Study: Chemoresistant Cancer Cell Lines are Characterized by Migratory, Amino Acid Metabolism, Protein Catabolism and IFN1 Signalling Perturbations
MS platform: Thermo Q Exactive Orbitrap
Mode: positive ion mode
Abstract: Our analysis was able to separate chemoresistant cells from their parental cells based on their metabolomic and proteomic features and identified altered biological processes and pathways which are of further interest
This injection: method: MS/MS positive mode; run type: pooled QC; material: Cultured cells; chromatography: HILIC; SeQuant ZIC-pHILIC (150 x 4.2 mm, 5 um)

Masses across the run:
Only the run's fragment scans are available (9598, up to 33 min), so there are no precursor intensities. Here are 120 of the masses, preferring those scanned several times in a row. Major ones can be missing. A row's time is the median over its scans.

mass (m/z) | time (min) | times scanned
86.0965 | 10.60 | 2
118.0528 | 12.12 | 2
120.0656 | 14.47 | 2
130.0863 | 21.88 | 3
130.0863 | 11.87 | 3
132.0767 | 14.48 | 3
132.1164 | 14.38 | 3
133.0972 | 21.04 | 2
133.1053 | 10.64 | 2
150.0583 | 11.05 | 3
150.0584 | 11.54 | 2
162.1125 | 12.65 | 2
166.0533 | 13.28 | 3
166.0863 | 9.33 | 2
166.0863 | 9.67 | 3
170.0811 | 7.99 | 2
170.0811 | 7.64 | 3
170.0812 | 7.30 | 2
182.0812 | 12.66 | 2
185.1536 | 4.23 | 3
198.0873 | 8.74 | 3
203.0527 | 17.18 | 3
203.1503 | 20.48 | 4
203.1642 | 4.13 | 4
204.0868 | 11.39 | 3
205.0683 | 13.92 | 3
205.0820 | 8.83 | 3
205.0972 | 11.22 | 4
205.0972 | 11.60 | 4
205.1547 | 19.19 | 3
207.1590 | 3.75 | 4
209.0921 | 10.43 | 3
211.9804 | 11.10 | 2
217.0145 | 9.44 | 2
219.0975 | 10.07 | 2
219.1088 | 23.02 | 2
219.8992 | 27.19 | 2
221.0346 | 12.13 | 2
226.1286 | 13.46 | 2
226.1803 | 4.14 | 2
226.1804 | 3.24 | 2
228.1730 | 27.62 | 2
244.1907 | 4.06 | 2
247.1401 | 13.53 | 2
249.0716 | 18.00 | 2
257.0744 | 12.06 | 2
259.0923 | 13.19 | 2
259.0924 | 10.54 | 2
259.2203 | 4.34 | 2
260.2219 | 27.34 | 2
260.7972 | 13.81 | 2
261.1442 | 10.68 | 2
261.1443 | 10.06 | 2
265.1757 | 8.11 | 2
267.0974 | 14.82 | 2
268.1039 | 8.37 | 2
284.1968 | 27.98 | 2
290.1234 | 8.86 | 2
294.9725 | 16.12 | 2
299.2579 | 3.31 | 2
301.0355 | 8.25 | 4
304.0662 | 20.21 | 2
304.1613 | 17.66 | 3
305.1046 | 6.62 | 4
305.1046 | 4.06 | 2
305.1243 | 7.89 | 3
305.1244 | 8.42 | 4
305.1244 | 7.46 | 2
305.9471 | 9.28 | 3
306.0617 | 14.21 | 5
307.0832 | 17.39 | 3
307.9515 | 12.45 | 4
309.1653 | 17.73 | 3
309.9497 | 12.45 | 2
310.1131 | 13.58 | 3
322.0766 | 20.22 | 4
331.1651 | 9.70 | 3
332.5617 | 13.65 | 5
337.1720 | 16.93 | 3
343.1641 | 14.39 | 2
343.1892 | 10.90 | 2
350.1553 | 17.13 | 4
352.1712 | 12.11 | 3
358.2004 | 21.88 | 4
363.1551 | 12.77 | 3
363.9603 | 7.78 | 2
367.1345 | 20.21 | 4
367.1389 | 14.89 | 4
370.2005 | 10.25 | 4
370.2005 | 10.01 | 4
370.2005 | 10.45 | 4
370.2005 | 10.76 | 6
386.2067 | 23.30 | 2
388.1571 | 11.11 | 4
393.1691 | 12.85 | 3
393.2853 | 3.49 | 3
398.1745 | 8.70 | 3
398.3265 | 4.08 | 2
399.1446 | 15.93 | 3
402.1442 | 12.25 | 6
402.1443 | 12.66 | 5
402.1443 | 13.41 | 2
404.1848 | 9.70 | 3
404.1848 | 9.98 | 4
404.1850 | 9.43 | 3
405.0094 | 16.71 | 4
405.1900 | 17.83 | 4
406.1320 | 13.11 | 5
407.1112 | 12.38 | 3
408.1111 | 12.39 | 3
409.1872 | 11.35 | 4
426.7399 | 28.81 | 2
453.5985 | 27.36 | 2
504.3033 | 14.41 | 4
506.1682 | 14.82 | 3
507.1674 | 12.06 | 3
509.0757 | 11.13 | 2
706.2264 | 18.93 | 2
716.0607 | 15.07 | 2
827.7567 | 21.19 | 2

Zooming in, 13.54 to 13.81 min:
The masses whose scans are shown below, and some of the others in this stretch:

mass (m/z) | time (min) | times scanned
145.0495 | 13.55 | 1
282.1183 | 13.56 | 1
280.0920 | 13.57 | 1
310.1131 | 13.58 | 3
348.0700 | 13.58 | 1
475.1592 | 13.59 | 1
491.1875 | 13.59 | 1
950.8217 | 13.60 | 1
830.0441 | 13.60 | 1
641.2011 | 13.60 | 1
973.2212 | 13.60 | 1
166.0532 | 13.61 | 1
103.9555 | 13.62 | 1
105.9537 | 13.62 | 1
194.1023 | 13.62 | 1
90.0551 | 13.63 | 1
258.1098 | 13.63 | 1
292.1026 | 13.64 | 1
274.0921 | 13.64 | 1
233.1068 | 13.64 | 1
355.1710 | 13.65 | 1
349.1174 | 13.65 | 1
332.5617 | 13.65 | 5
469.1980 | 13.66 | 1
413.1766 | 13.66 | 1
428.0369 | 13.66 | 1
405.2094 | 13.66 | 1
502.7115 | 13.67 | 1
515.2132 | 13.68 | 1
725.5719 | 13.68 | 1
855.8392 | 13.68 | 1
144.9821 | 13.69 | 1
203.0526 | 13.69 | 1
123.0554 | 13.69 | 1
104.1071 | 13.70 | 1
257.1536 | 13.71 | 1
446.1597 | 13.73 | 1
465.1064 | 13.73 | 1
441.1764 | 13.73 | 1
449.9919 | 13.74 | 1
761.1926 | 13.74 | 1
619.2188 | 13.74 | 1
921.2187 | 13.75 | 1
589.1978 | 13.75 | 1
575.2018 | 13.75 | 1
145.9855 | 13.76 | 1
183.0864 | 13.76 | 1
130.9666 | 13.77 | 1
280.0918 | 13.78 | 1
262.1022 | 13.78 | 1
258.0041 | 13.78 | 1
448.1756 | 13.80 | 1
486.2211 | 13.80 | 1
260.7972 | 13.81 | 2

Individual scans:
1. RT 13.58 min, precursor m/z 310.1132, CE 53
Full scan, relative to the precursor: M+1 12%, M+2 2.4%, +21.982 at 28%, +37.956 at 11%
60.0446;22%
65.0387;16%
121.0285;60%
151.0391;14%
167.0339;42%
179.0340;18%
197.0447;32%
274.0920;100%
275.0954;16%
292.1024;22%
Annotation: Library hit: N-acetylneuraminate; C11H19NO9; [M+H]+; CC(=O)NC1C(O)CC(O)(C(=O)O)OC1C(O)C(O)CO. The isomer Aceneuramic acid (CC(=O)NC(C(O)CC(=O)C(=O)O)C(O)C(O)C(O)CO) fits about as well. (Organooxygen compounds).
Peaks: 60.0446: C2H6NO+ | 121.0285: C7H5O2+ | 151.0391: C8H7O3+ | 167.0339: C8H7O4+ | 179.0340: C9H7O4+ | 197.0447: C9H9O5+ | 274.0920: C11H16NO7+ loss of 2 H2O | 292.1024: C11H18NO8+ loss of H2O

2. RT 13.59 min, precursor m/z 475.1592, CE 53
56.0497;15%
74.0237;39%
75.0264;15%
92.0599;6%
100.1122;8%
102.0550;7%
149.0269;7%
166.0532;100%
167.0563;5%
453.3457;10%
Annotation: Formula candidates: C16H31N2O12S+ 0.18. Fragments with one fitting formula: 102.0550 C4H8NO2+, 100.1122 C6H14N+, 74.0237 C2H4NO2+, 56.0497 C3H6N+. The spectrum may be mixed.

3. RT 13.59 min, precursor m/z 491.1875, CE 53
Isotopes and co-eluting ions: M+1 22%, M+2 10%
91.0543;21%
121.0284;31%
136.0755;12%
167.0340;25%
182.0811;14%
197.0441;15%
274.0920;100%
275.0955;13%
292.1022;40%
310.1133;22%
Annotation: Formula only (level 4): ion C20H31N2O12+; adduct uncertain.
Peaks: 91.0543: C7H7+ | 121.0284: C7H5O2+ | 136.0755: C8H10NO+ | 167.0340: C8H7O4+ | 182.0811: C9H12NO3+ | 197.0441: C9H9O5+ | 274.0920: C11H16NO7+ | 292.1022: C11H18NO8+ | 310.1133: C11H20NO9+

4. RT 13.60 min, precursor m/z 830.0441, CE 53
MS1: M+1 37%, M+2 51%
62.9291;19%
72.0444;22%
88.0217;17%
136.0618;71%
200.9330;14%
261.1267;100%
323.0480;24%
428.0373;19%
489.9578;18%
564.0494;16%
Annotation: Fragments with one fitting formula: 136.0618 C5H6N5+, 72.0444 C3H6NO+. Possible markers: 136.0618 (protonated adenine).

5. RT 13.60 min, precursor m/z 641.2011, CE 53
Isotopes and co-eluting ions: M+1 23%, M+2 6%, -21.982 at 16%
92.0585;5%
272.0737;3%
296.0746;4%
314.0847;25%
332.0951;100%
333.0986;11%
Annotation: Comes out with scan 1, and together they fit one molecule, C11H19NO9, as [M+H]+ there and [2M+Na]+ here. Tentatively N-acetylneuraminate, CC(=O)NC1C(O)CC(O)(C(=O)O)OC1C(O)C(O)CO (C11H19NO9, [2M+Na]+). (p = 0.64). Likely class: Organooxygen compounds. This ion alone may not settle the call.
Peaks: 296.0746: C11H15NNaO7+ | 314.0847: C11H17NNaO8+ | 332.0951: C11H19NNaO9+

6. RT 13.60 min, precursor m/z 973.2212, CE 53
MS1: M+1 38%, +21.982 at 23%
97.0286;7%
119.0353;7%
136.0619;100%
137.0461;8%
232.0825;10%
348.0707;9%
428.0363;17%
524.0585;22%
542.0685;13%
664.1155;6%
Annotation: Fragments with one fitting formula: 137.0461 C5H5N4O+, 136.0619 C5H6N5+, 119.0353 C5H3N4+, 97.0286 C5H5O2+. Possible markers: 136.0619 (protonated adenine).

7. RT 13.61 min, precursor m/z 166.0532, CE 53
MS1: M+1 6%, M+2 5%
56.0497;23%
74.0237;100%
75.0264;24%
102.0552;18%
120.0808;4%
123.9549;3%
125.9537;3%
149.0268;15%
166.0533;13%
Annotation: Neutral formula C5H11NO3S ([M+H]+); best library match Methionine sulfoxide, SMILES CS(=O)CCC(N)C(=O)O. Belongs to Organic acids and derivatives / Carboxylic acids and derivatives.
Peaks: 56.0497: C3H6N+ | 74.0237: C2H4NO2+ loss of C3H8OS | 102.0552: C4H8NO2+ loss of CH4OS | 149.0268: C5H9O3S+ loss of NH3 | 166.0533: precursor

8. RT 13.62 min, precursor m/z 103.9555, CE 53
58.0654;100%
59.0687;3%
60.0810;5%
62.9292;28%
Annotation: No annotation. The spectrum may be mixed.

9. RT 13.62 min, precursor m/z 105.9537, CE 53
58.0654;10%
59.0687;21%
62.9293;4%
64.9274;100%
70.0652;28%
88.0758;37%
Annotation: Not annotated.

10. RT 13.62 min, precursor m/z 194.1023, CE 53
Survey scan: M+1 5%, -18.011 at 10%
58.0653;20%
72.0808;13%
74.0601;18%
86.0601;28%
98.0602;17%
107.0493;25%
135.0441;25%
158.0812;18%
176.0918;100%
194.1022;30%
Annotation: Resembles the [M+H]+ spectrum of Kanosamine (NC(C(O)C=O)C(O)C(O)CO, m/z 180.0866); the precursor differs by +CH2. Formula C7H15NO5, [M+H]+. The formula is firmer than the structure.
Peaks: 58.0653: C3H8N+ | 72.0808: C4H10N+ | 74.0601: C3H8NO+ | 86.0601: C4H8NO+ | 98.0602: C5H8NO+ | 158.0812: C7H12NO3+ loss of 2 H2O | 176.0918: C7H14NO4+ loss of H2O | 194.1022: precursor

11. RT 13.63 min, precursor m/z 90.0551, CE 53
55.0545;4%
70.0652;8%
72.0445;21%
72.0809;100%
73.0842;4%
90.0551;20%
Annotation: Ion formula C3H8NO2+; adduct and structure open. Much of the strong signal is not assigned to this ion.

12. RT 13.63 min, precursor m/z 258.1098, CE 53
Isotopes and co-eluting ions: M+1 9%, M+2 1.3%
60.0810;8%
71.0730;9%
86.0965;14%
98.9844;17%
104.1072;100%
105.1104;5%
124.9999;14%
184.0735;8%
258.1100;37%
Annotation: [M+H]+, C8H20NO6P, C[N+](C)(C)CCOP(=O)([O-])OCC(O)CO, Glycero-3-phosphocholine [level 2]. Belongs to Glycerophospholipids.
Peaks: 60.0810: C3H10N+ | 86.0965: C5H12N+ | 98.9844: H4O4P+ | 104.1072: C5H14NO+ | 124.9999: C2H6O4P+ | 184.0735: C5H15NO4P+ loss of C3H6O2 | 258.1100: precursor

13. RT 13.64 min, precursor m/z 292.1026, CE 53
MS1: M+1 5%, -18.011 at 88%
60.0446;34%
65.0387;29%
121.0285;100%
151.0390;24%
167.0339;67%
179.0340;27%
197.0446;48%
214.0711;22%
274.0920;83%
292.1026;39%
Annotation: Elutes with scan 1, and together they fit one molecule, C11H19NO9, as [M+H]+ there and [M+H-H2O]+ here. The ion is then C11H18NO8+.
Peaks: 60.0446: C2H6NO+ | 65.0387: C5H5+ | 121.0285: C7H5O2+ | 151.0390: C8H7O3+ | 167.0339: C8H7O4+ | 179.0340: C9H7O4+ | 197.0446: C9H9O5+ | 214.0711: C9H12NO5+ loss of C2H6O3 | 274.0920: C11H16NO7+ loss of H2O | 292.1026: precursor

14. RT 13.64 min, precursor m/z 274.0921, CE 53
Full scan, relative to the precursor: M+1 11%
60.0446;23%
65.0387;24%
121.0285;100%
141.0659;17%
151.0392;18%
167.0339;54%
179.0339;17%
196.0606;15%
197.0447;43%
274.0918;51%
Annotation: Comes out with scan 1, and the two masses fit one molecule, C11H19NO9, as [M+H]+ there and [M+H-2H2O]+ here. The ion is then C11H16NO7+.
Peaks: 60.0446: C2H6NO+ | 65.0387: C5H5+ | 121.0285: C7H5O2+ | 151.0392: C8H7O3+ | 167.0339: C8H7O4+ | 179.0339: C9H7O4+ | 196.0606: C9H10NO4+ loss of C2H6O3 | 197.0447: C9H9O5+ loss of C2H7NO2 | 274.0918: precursor

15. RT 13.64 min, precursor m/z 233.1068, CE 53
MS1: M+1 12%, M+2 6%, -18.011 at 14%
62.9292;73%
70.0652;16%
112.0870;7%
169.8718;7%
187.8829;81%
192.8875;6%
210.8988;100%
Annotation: Fragments with one fitting formula: 112.0870 C5H10N3+, 70.0652 C4H8N+. Possible markers: 70.0652 (proline immonium).

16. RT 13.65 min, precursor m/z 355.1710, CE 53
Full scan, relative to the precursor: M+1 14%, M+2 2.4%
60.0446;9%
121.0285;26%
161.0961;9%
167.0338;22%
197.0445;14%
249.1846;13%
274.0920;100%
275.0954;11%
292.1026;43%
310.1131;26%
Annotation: Likely formula C13H23NO9 ([M+NH4]+, ion C13H27N2O9+). (p = 0.86). Likely class: Organooxygen compounds.
Ranked candidates for C13H23NO9 [M+NH4]+: 52% CCOC1(C(=O)O)CC(O)C(NC(C)=O)C(C(O)C(O)CO)O1 | 4% CCOC(C(O)CO)C1OC(O)(C(=O)O)CC(O)C1NC(C)=O | 44% not listed
Peaks: 60.0446: C2H6NO+ | 121.0285: C7H5O2+ | 161.0961: C11H13O+ | 167.0338: C8H7O4+ | 274.0920: C11H16NO7+ | 292.1026: C11H18NO8+ | 310.1131: C11H20NO9+ loss of C2H7N

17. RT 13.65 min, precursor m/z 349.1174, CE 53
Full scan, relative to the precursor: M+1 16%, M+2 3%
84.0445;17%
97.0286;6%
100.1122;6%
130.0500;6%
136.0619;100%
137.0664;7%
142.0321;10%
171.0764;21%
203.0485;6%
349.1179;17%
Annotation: Formula candidates: C14H18N6O3P+ 0.17. Fragments with one fitting formula: 171.0764 C7H11N2O3+, 136.0619 C5H6N5+, 130.0500 C5H8NO3+, 100.1122 C6H14N+, 97.0286 C5H5O2+, 84.0445 C4H6NO+. Possible markers: 136.0619 (protonated adenine), 84.0445 (glutamate or glutamine fragment).

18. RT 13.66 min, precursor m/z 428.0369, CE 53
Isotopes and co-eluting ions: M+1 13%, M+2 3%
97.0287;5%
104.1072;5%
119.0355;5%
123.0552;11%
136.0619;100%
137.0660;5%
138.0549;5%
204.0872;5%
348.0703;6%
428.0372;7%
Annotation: Ion formula C10H16N5O10P2+; adduct and structure open. (p = 1.00). Likely class: Purine nucleotides.
Peaks: 97.0287: C5H5O2+ | 119.0355: C5H3N4+ | 123.0552: C6H7N2O+ | 136.0619: C5H6N5+ | 348.0703: C10H15N5O7P+ loss of HPO3 | 428.0372: precursor

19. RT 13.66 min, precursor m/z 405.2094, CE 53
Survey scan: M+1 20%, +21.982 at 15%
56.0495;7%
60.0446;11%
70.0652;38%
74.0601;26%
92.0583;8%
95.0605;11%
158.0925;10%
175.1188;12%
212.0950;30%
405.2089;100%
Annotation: Best ion formula, uncertain: C15H29N6O7+. The call may need more than this one scan. (p = 0.75).
Peaks: 56.0495: C3H6N+ | 60.0446: C2H6NO+ | 70.0652: C4H8N+ | 74.0601: C3H8NO+ | 95.0605: C5H7N2+ | 158.0925: C6H12N3O2+ | 175.1188: C6H15N4O2+ | 212.0950: C13H12N2O+• | 405.2089: precursor

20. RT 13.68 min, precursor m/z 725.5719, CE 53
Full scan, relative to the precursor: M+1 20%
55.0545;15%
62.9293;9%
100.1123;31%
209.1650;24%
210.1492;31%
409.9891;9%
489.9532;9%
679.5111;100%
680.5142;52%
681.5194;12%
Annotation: Precursor loses C2H7N to 680.5142. Fragments with one fitting formula: 100.1123 C6H14N+, 55.0545 C4H7+.

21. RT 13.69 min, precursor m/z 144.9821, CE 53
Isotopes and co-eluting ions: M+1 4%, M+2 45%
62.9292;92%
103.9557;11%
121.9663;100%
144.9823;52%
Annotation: Likely inorganic or metal-containing ion. (p = 0.80)

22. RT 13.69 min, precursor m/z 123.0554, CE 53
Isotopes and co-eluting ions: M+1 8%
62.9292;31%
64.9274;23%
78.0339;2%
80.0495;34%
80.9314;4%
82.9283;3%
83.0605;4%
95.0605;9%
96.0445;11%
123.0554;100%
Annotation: [M+H]+ of C6H6N2O; probably Nicotinamide, NC(=O)c1cccnc1 or a near isomer. (p = 0.74). Likely class: Pyridines and derivatives.
Ranked candidates for C6H6N2O [M+H]+: 42% Nicotinamide, NC(=O)c1cccnc1 | 5% 4H-pyridine-4-carboxamide, NC(=O)C1C=C=NC=C1 | 53% not listed
Peaks: 78.0339: C5H4N+ loss of CH3NO | 80.0495: C5H6N+ loss of HNCO | 95.0605: C5H7N2+ loss of CO | 96.0445: C5H6NO+ loss of HCN | 123.0554: precursor

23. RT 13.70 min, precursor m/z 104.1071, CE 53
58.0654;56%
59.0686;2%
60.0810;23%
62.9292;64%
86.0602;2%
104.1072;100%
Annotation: Ion formula C5H14NO+; adduct and structure open. (p = 1.00) Likely class: Organonitrogen compounds. Possibly formed in the source. The spectrum may be mixed.
Peaks: 58.0654: C3H8N+ loss of C2H6O | 60.0810: C3H10N+ loss of C2H4O | 104.1072: precursor

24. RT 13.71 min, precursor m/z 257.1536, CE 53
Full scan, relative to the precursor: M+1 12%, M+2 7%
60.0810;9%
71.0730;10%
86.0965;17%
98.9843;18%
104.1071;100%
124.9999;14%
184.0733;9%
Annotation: Fragments with one fitting formula: 104.1071 C5H14NO+, 86.0965 C5H12N+, 60.0810 C3H10N+. Possible markers: 104.1071 (choline).

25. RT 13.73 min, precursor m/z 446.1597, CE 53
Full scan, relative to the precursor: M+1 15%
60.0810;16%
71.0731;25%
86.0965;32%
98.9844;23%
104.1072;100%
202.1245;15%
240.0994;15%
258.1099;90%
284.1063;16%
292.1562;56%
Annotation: Precursor loses C6H10O5 to 284.1063. Fragments with one fitting formula: 104.1072 C5H14NO+, 86.0965 C5H12N+, 60.0810 C3H10N+. Possible markers: 104.1072 (choline).

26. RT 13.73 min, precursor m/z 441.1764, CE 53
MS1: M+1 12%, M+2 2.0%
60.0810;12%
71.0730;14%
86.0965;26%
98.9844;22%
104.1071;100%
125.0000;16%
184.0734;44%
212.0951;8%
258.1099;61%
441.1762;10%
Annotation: Fragments with one fitting formula: 104.1071 C5H14NO+, 86.0965 C5H12N+, 60.0810 C3H10N+. Possible markers: 104.1071 (choline).

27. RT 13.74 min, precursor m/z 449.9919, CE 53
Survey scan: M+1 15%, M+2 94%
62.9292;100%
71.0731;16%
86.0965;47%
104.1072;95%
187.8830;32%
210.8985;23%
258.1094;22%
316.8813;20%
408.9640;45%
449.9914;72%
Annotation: Fragments with one fitting formula: 104.1072 C5H14NO+, 86.0965 C5H12N+. Possible markers: 104.1072 (choline).

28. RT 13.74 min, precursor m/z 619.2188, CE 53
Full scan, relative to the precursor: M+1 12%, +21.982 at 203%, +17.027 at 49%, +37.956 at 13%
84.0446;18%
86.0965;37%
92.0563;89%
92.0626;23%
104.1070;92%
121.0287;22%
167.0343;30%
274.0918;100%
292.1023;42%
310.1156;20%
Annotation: Ion formula C22H39N2O18+; adduct and structure open. (p = 0.96). Likely class: Organooxygen compounds. This ion alone may not settle the call.
Peaks: 84.0446: C4H6NO+ | 86.0965: C5H12N+ | 92.0626: C7H8+• | 104.1070: C5H14NO+ | 121.0287: C7H5O2+ | 167.0343: C8H7O4+ | 274.0918: C11H16NO7+ | 292.1023: C11H18NO8+ | 310.1156: C14H18N2O6+•

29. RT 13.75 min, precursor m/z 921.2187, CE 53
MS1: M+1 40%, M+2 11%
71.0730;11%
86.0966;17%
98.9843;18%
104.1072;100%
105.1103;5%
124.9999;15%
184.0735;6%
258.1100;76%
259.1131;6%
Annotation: Fragments with one fitting formula: 104.1072 C5H14NO+, 86.0966 C5H12N+. Possible markers: 104.1072 (choline).

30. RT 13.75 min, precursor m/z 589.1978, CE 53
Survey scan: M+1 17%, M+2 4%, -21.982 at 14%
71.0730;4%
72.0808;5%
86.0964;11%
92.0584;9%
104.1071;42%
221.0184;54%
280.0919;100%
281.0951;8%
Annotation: Formula candidates: C19H39N2NaO15P+ 0.17. Fragments with one fitting formula: 104.1071 C5H14NO+, 86.0964 C5H12N+, 72.0808 C4H10N+. Possible markers: 104.1071 (choline).

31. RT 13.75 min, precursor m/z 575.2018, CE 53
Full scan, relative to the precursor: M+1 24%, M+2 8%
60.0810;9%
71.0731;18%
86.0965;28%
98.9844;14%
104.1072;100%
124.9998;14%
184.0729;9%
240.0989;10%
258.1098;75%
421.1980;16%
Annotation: Fragments with one fitting formula: 104.1072 C5H14NO+, 86.0965 C5H12N+, 60.0810 C3H10N+. Possible markers: 104.1072 (choline).

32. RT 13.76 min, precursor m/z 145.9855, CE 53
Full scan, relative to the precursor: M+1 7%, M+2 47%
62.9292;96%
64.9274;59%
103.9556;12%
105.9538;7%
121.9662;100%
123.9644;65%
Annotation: Likely inorganic or metal-containing ion. (p = 0.80)

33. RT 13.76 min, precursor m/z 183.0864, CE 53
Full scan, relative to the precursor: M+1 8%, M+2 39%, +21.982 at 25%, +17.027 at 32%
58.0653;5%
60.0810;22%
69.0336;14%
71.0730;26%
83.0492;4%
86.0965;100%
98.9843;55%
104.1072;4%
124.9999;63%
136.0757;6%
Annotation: Fragments with one fitting formula: 60.0810 C3H10N+, 58.0653 C3H8N+.

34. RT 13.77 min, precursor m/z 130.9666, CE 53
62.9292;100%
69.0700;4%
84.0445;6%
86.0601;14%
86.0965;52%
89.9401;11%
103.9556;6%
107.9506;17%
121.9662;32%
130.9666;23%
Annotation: Probably not a sample metabolite as such: copper adduct ion, CuC3H4N2+. (p = 0.96)

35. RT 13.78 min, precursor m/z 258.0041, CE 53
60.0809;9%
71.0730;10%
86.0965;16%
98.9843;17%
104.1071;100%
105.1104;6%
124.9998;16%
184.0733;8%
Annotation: Unknown. The spectrum may be mixed.

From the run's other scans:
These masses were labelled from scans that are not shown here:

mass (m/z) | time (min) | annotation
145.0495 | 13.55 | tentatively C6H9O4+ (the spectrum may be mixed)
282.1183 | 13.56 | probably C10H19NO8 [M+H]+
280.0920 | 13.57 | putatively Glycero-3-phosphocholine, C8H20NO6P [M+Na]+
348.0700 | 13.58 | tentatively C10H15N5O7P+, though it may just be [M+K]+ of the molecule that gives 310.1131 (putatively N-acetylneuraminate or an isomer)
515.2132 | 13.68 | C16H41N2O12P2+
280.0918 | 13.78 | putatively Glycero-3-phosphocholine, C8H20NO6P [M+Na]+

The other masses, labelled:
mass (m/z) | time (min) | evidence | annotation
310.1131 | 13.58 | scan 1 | putatively N-acetylneuraminate or an isomer, C11H19NO9 [M+H]+
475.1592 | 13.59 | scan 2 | unassigned
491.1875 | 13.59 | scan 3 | C20H31N2O12+
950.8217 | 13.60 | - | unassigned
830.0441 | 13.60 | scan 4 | unassigned
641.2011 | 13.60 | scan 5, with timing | probably [2M+Na]+ of the molecule that gives 310.1131 (putatively N-acetylneuraminate or an isomer)
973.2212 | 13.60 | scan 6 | unassigned
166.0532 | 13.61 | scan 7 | putatively Methionine sulfoxide, C5H11NO3S [M+H]+
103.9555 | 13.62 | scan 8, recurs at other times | unassigned (perhaps background, or a peak's tail)
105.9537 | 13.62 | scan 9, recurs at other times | unassigned (perhaps background, or a peak's tail)
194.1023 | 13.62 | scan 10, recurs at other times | probably C7H15NO5 [M+H]+ (perhaps background, or a peak's tail)
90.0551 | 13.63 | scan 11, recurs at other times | probably C3H8NO2+ (the spectrum may be mixed) (perhaps background, or a peak's tail)
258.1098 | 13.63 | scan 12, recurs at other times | putatively Glycero-3-phosphocholine, C8H20NO6P [M+H]+ (perhaps background, or a peak's tail)
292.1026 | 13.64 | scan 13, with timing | probably [M+H-H2O]+ of the molecule that gives 310.1131 (putatively N-acetylneuraminate or an isomer)
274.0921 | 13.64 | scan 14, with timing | probably [M+H-2H2O]+ of the molecule that gives 310.1131 (putatively N-acetylneuraminate or an isomer)
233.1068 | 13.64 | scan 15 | unassigned
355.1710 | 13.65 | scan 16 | probably C13H23NO9 [M+NH4]+
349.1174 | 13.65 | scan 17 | unassigned
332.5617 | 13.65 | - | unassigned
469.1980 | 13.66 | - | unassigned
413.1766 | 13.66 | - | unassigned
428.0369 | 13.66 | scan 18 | C10H16N5O10P2+
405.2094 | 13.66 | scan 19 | tentatively C15H29N6O7+
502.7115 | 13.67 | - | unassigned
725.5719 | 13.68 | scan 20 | unassigned
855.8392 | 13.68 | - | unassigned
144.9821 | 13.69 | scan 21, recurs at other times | probably an inorganic or metal-containing ion (perhaps background, or a peak's tail)
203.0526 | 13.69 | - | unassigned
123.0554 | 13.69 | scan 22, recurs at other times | likely Nicotinamide or an isomer, C6H6N2O [M+H]+ (perhaps background, or a peak's tail)
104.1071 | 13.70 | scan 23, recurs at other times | C5H14NO+ (the spectrum may be mixed) (perhaps background, or a peak's tail)
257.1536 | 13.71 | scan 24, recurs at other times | unassigned (perhaps background, or a peak's tail)
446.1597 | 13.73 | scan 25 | unassigned
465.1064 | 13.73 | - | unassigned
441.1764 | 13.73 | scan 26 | unassigned
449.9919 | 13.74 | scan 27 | unassigned
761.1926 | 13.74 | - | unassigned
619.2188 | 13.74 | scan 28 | probably C22H39N2O18+
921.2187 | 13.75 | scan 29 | unassigned
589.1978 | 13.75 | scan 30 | unassigned
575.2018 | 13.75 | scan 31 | unassigned
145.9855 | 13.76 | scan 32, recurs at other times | probably an inorganic or metal-containing ion (perhaps background, or a peak's tail)
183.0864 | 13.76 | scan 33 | unassigned
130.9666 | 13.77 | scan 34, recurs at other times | probably a copper adduct ion (perhaps background, or a peak's tail)
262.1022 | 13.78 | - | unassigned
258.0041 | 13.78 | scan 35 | unassigned
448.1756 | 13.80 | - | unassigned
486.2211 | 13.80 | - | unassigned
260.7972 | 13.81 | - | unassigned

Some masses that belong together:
- At 13.58 min, 4 masses probably come from one molecule, putatively N-acetylneuraminate or an isomer (C11H19NO9): 310.1131 [M+H]+, 292.1026 [M+H-H2O]+, 274.0921 [M+H-2H2O]+ and 641.2011 [2M+Na]+.